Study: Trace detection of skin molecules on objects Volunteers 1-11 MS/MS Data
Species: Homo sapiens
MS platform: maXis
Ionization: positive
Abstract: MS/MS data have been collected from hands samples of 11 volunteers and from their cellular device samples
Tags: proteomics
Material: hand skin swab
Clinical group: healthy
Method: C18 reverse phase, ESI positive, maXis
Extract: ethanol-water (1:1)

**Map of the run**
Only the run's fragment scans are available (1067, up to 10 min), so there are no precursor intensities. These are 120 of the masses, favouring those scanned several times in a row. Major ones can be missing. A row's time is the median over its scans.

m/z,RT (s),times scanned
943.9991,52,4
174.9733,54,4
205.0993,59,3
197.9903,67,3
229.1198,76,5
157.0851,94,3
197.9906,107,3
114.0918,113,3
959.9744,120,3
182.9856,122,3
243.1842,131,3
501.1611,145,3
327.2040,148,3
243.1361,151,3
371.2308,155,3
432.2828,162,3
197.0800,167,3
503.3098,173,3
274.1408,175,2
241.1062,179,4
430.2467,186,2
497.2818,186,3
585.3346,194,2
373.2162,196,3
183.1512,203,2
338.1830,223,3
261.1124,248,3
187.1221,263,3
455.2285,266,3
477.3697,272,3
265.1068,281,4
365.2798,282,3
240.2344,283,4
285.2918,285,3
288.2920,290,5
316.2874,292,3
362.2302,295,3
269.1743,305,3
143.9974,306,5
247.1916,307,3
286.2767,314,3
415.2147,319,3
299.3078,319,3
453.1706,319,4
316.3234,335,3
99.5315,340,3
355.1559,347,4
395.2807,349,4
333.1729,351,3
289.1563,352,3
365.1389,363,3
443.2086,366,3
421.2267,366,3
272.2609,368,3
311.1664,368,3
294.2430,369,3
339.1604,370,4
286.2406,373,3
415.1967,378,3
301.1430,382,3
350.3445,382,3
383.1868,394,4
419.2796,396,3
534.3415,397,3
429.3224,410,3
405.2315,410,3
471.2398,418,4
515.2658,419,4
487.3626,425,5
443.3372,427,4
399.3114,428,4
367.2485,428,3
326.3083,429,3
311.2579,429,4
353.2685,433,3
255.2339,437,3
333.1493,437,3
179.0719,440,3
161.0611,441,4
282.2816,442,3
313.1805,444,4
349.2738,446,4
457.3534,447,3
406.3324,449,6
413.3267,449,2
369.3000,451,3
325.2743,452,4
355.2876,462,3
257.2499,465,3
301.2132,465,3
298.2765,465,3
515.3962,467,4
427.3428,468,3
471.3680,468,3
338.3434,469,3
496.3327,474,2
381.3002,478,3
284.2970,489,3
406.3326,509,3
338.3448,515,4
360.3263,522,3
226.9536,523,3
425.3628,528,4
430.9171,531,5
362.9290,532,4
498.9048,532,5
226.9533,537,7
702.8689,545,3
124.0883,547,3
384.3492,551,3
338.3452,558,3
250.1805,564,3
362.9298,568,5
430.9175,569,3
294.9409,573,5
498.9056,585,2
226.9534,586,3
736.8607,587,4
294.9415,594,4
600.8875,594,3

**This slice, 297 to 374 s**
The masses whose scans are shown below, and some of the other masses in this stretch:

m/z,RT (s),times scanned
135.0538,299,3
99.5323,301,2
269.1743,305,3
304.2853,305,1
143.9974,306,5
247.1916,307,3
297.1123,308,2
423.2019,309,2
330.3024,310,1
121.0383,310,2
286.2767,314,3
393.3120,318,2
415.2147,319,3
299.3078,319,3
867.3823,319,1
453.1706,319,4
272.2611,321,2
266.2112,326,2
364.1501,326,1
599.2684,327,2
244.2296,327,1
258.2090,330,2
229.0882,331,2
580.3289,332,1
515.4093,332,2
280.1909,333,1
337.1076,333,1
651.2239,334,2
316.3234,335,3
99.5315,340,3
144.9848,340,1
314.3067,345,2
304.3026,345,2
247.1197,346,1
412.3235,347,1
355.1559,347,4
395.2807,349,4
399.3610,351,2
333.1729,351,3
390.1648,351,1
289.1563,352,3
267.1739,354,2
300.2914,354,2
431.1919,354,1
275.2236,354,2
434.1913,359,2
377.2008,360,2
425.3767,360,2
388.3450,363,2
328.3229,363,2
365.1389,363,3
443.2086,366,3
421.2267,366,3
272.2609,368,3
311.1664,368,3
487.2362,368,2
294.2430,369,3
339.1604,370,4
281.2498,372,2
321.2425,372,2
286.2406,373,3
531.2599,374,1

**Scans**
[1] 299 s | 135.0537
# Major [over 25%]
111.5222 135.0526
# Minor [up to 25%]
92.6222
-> Tentative composition C5H8N2NaO+. This ion alone may not settle the call.

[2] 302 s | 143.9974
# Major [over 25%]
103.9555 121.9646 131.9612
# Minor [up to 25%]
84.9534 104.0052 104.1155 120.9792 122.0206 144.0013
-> Likely inorganic or metal-containing ion. Confidence 0.80.

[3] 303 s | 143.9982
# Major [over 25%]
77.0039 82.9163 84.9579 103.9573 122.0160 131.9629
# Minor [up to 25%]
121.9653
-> Likely inorganic or metal-containing ion. A better scan would help confirm this. Confidence 0.76.

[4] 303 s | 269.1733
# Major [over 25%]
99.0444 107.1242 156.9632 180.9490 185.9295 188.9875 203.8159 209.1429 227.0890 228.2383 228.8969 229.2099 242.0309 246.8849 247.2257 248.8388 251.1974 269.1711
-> Composition C13H26NaO4+; not identified further. This ion alone may not settle the call. Some main peaks are unassigned, so the spectrum may be mixed.

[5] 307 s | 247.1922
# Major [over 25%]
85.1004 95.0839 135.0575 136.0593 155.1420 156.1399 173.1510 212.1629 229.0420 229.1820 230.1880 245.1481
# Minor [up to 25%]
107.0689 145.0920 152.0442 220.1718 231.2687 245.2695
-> Composition C13H27O4+; not identified further. Some main peaks are unassigned, so the spectrum may be mixed.

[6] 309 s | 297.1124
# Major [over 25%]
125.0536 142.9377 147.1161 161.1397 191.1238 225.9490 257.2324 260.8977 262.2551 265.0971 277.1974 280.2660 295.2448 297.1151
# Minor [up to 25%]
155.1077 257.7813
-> Fragments with one fitting formula: 155.1077 C9H15O2+.

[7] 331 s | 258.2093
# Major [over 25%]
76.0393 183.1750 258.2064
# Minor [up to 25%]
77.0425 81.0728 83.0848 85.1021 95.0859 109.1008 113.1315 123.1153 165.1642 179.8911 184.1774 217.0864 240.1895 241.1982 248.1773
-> Composition C14H28NO3+; not identified further. Confidence 1.00. Class: Carboxylic acids and derivatives.
Annotated peaks: m/z 76.0393 C2H6NO2+; m/z 85.1021 C6H13+; m/z 95.0859 C7H11+; m/z 109.1008 C8H13+; m/z 165.1642 C12H21+ (loss of C2H7NO3); m/z 183.1750 C12H23O+ (loss of C2H5NO2); m/z 258.2064 precursor

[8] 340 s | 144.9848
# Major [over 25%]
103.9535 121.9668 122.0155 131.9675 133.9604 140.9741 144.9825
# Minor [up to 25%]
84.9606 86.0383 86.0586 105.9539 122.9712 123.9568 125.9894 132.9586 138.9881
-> Tentative composition C5H2N2NaS+. The call may need more than this one scan. Some main peaks are unassigned, so the spectrum may be mixed.

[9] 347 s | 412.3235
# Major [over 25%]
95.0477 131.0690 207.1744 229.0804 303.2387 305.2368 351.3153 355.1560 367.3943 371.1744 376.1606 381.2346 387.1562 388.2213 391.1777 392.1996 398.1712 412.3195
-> Tentative composition C27H42NO2+. Some main peaks are unassigned, so the spectrum may be mixed.

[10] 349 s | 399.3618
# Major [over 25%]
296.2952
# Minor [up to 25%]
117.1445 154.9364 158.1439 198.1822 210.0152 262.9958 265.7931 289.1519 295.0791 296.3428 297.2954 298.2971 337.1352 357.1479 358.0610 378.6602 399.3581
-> Likely formula C23H46N2O3 ([M+H]+, ion C23H47N2O3+). Confidence 0.90. Class: Carboxylic acids and derivatives.
Annotated peaks: m/z 296.2952 C19H38NO+; m/z 399.3581 precursor
Chance of each structure for C23H46N2O3 [M+H]+: 0.50 pendecamaine, CCCCCCCCCCCCCCCC(=O)NCCC[N+](C)(C)CC(=O)[O-]; 0.50 not listed

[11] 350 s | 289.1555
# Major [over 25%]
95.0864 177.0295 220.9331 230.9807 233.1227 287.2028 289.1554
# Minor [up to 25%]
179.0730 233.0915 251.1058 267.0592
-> Tentative composition C12H27NaO4P+. This ion alone may not settle the call.

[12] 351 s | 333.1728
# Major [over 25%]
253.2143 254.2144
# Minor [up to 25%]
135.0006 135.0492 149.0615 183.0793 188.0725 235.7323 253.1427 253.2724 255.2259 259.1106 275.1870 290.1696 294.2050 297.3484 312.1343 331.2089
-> Tentative composition C14H30NaO5S+. A better scan would help confirm this. Some main peaks are unassigned, so the spectrum may be mixed.

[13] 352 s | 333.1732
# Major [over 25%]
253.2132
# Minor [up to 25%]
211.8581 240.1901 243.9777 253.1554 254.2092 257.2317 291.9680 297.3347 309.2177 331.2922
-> Tentative composition C14H30NaO5S+. A better scan would help confirm this.

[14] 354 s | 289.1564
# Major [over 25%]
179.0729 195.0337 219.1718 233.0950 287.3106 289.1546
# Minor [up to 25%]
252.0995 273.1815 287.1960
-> Composition C12H27NaO4P+; not identified further. This ion alone may not settle the call. Some main peaks are unassigned, so the spectrum may be mixed.

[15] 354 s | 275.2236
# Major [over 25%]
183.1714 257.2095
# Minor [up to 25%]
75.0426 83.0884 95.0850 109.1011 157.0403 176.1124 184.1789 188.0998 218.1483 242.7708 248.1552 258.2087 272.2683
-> Composition C15H31O4+; not identified further. A better scan would help confirm this. Some main peaks are unassigned, so the spectrum may be mixed.

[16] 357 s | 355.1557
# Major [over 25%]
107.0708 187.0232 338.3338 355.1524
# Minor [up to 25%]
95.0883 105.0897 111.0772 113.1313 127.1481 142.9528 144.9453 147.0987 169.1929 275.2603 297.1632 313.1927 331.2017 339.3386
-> Fragments with one fitting formula: 127.1481 C9H19+, 113.1313 C8H17+, 107.0708 C4H11O3+.

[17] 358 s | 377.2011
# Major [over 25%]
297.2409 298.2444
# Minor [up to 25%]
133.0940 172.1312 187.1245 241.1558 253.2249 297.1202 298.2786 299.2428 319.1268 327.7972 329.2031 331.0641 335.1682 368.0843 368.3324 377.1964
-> Tentative composition C16H34NaO6S+. A better scan would help confirm this. Confidence 0.73.
Annotated peaks: m/z 297.2409 C16H34NaO3+ (loss of SO3); m/z 377.1964 precursor
Chance of each structure for C16H34O6S [M+Na]+: 0.29 2-(2-dodecoxyethoxy)ethyl hydrogen sulfate, CCCCCCCCCCCCOCCOCCOS(=O)(=O)O; 0.71 not listed

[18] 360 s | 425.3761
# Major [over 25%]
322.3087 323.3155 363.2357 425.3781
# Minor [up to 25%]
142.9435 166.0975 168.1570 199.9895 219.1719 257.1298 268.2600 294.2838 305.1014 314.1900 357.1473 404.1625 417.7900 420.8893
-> Tentative composition C25H49N2O3+. Some main peaks are unassigned, so the spectrum may be mixed.

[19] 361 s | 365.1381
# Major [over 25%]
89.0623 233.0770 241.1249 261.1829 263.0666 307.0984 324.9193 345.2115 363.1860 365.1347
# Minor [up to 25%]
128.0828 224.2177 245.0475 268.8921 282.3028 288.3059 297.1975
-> Tentative composition C20H22NaO5+. This ion alone may not settle the call. Some main peaks are unassigned, so the spectrum may be mixed.

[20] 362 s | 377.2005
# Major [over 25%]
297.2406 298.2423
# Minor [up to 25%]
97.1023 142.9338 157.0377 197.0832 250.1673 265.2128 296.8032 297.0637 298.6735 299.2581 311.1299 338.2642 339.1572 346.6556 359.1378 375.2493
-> Tentative composition C16H34NaO6S+. Confidence 0.57. Class: Organic sulfuric acids and derivatives.
Annotated peaks: m/z 97.1023 C7H13+; m/z 197.0832 C7H17O4S+; m/z 265.2128 C15H30NaO2+; m/z 297.2406 C16H34NaO3+ (loss of SO3)
Chance of each structure for C16H34O6S [M+Na]+: 0.38 2-(2-dodecoxyethoxy)ethyl hydrogen sulfate, CCCCCCCCCCCCOCCOCCOS(=O)(=O)O; 0.62 not listed

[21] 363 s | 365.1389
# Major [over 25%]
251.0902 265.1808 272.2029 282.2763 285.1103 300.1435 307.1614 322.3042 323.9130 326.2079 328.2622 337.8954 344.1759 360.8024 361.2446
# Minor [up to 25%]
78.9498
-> Tentative composition C20H22NaO5+. This ion alone may not settle the call.

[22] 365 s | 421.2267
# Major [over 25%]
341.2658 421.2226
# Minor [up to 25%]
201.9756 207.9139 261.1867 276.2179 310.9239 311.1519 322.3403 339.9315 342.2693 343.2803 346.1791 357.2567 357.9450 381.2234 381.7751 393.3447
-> Likely formula C18H38O7S ([M+Na]+, ion C18H38NaO7S+). Confidence 0.86. Class: Organic sulfuric acids and derivatives. A better scan would help confirm this.
Annotated peaks: m/z 261.1867 C14H29O2S+; m/z 311.1519 C13H27O6S+; m/z 341.2658 C18H38NaO4+ (loss of SO3); m/z 421.2226 precursor
Chance of each structure for C18H38O7S [M+Na]+: 0.45 2-[2-(2-dodecoxyethoxy)ethoxy]ethyl hydrogen sulfate, CCCCCCCCCCCCOCCOCCOCCOS(=O)(=O)O; 0.55 not listed

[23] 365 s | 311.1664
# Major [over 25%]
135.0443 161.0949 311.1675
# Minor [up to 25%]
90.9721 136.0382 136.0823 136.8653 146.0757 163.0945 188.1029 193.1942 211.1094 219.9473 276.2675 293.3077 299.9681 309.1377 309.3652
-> Tentatively Avobenzone, COc1ccc(C(=O)CC(=O)c2ccc(C(C)(C)C)cc2)cc1 or a related isomer (C20H22O3, [M+H]+). Confidence 0.67. Class: Linear 1,3-diarylpropanoids.
Annotated peaks: m/z 135.0443 C8H7O2+; m/z 161.0949 C11H13O+; m/z 311.1675 precursor
Chance of each structure for C20H22O3 [M+H]+: 0.44 Avobenzone, COc1ccc(C(=O)CC(=O)c2ccc(C(C)(C)C)cc2)cc1; 0.56 not listed

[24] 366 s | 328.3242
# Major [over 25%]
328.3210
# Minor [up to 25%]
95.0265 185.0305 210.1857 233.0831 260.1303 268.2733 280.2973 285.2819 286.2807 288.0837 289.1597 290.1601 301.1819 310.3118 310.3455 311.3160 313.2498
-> Composition C20H42NO2+; not identified further.

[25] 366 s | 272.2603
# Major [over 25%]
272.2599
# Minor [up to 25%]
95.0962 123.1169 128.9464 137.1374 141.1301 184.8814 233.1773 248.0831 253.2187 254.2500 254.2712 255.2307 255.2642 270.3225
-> Tentative composition C16H34NO2+.

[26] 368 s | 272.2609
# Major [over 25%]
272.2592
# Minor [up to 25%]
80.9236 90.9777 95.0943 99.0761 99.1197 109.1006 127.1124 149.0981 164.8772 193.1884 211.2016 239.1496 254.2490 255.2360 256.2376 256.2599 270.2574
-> Composition C16H34NO2+; not identified further.

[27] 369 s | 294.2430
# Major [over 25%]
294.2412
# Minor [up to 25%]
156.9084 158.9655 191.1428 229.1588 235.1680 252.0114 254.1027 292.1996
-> Composition C16H33NNaO2+; not identified further. This ion alone may not settle the call.

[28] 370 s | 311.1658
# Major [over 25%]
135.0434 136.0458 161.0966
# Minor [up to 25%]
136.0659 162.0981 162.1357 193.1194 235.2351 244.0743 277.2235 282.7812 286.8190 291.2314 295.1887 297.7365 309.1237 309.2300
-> Tentatively Avobenzone, COc1ccc(C(=O)CC(=O)c2ccc(C(C)(C)C)cc2)cc1 or a related isomer (C20H22O3, [M+H]+).

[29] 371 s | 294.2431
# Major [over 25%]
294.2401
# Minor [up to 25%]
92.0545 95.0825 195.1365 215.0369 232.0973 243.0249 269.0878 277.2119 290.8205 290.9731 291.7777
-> Composition C16H33NNaO2+; not identified further. This ion alone may not settle the call.

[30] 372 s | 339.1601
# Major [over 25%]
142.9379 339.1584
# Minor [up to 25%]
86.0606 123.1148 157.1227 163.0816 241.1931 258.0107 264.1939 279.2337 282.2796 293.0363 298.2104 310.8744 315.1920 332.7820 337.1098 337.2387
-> Fragments with one fitting formula: 157.1227 C9H17O2+, 86.0606 C4H8NO+.

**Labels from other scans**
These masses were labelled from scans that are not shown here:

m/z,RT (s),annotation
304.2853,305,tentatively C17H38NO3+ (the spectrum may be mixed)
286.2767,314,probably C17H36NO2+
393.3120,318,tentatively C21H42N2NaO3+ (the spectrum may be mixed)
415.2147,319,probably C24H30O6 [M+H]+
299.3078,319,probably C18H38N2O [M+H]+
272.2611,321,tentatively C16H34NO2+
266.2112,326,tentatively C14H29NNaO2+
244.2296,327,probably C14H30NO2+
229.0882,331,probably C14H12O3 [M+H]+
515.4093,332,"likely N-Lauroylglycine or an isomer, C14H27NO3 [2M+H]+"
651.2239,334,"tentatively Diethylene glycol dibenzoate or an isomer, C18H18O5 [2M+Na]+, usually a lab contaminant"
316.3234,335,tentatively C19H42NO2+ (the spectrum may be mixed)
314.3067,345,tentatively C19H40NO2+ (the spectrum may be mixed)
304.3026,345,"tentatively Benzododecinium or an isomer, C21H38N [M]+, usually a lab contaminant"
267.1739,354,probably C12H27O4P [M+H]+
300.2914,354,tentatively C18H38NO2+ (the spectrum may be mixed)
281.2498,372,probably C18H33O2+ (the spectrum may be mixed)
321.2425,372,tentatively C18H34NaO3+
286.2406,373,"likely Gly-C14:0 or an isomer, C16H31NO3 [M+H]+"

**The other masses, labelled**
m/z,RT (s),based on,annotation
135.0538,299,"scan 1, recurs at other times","tentatively C5H8N2NaO+ (perhaps background, or a peak's tail)"
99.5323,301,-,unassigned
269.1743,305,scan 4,probably C13H26NaO4+ (the spectrum may be mixed)
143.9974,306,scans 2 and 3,probably an inorganic or metal-containing ion
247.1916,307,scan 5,probably C13H27O4+ (the spectrum may be mixed)
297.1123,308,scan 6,unassigned
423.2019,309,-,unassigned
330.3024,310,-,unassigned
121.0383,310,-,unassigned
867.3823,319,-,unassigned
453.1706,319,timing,probably [M+K]+ of the molecule that gives 415.2147 (C24H30O6)
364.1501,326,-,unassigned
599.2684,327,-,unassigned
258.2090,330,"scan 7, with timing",probably [M+H]+ of the molecule that gives 515.4093 (likely N-Lauroylglycine or an isomer)
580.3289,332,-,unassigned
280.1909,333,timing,probably [M+Na]+ of the molecule that gives 515.4093 (likely N-Lauroylglycine or an isomer)
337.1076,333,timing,"probably [M+Na]+ of the molecule that gives 651.2239 (tentatively Diethylene glycol dibenzoate or an isomer), usually a lab contaminant"
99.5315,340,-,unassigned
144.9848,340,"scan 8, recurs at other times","tentatively C5H2N2NaS+ (the spectrum may be mixed) (perhaps background, or a peak's tail)"
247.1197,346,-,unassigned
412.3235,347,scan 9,tentatively C27H42NO2+ (the spectrum may be mixed)
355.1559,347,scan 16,unassigned
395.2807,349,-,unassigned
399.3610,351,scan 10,probably C23H46N2O3 [M+H]+
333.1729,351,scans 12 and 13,tentatively C14H30NaO5S+ (the spectrum may be mixed)
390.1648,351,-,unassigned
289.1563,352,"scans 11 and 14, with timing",probably [M+Na]+ of the molecule that gives 267.1739 (C12H27O4P)
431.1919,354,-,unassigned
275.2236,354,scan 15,probably C15H31O4+ (the spectrum may be mixed)
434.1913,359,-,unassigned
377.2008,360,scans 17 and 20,tentatively C16H34NaO6S+
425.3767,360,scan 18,tentatively C25H49N2O3+ (the spectrum may be mixed)
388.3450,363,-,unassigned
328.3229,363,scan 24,probably C20H42NO2+
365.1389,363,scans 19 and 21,tentatively C20H22NaO5+ (the spectrum may be mixed)
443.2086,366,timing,probably [M+2Na-H]+ of the molecule that gives 421.2267 (C18H38O7S)
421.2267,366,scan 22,probably C18H38O7S [M+Na]+
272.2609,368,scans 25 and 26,tentatively C16H34NO2+
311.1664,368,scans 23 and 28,"tentatively Avobenzone or an isomer, C20H22O3 [M+H]+"
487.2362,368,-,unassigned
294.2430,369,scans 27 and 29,probably C16H33NNaO2+
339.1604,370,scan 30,unassigned
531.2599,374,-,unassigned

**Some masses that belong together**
- At 319 s, 2 masses probably come from one molecule, C24H30O6: 415.2147 [M+H]+ and 453.1706 [M+K]+.
- At 332 s, 3 masses probably come from one molecule, likely N-Lauroylglycine or an isomer (C14H27NO3): 515.4093 [2M+H]+, 258.2090 [M+H]+ and 280.1909 [M+Na]+.
- At 334 s, 2 masses probably come from one molecule, tentatively Diethylene glycol dibenzoate or an isomer (C18H18O5), usually a lab contaminant: 651.2239 [2M+Na]+ and 337.1076 [M+Na]+.
- At 354 s, 2 masses probably come from one molecule, C12H27O4P: 267.1739 [M+H]+ and 289.1563 [M+Na]+.
- At 366 s, 2 masses probably come from one molecule, C18H38O7S: 421.2267 [M+Na]+ and 443.2086 [M+2Na-H]+.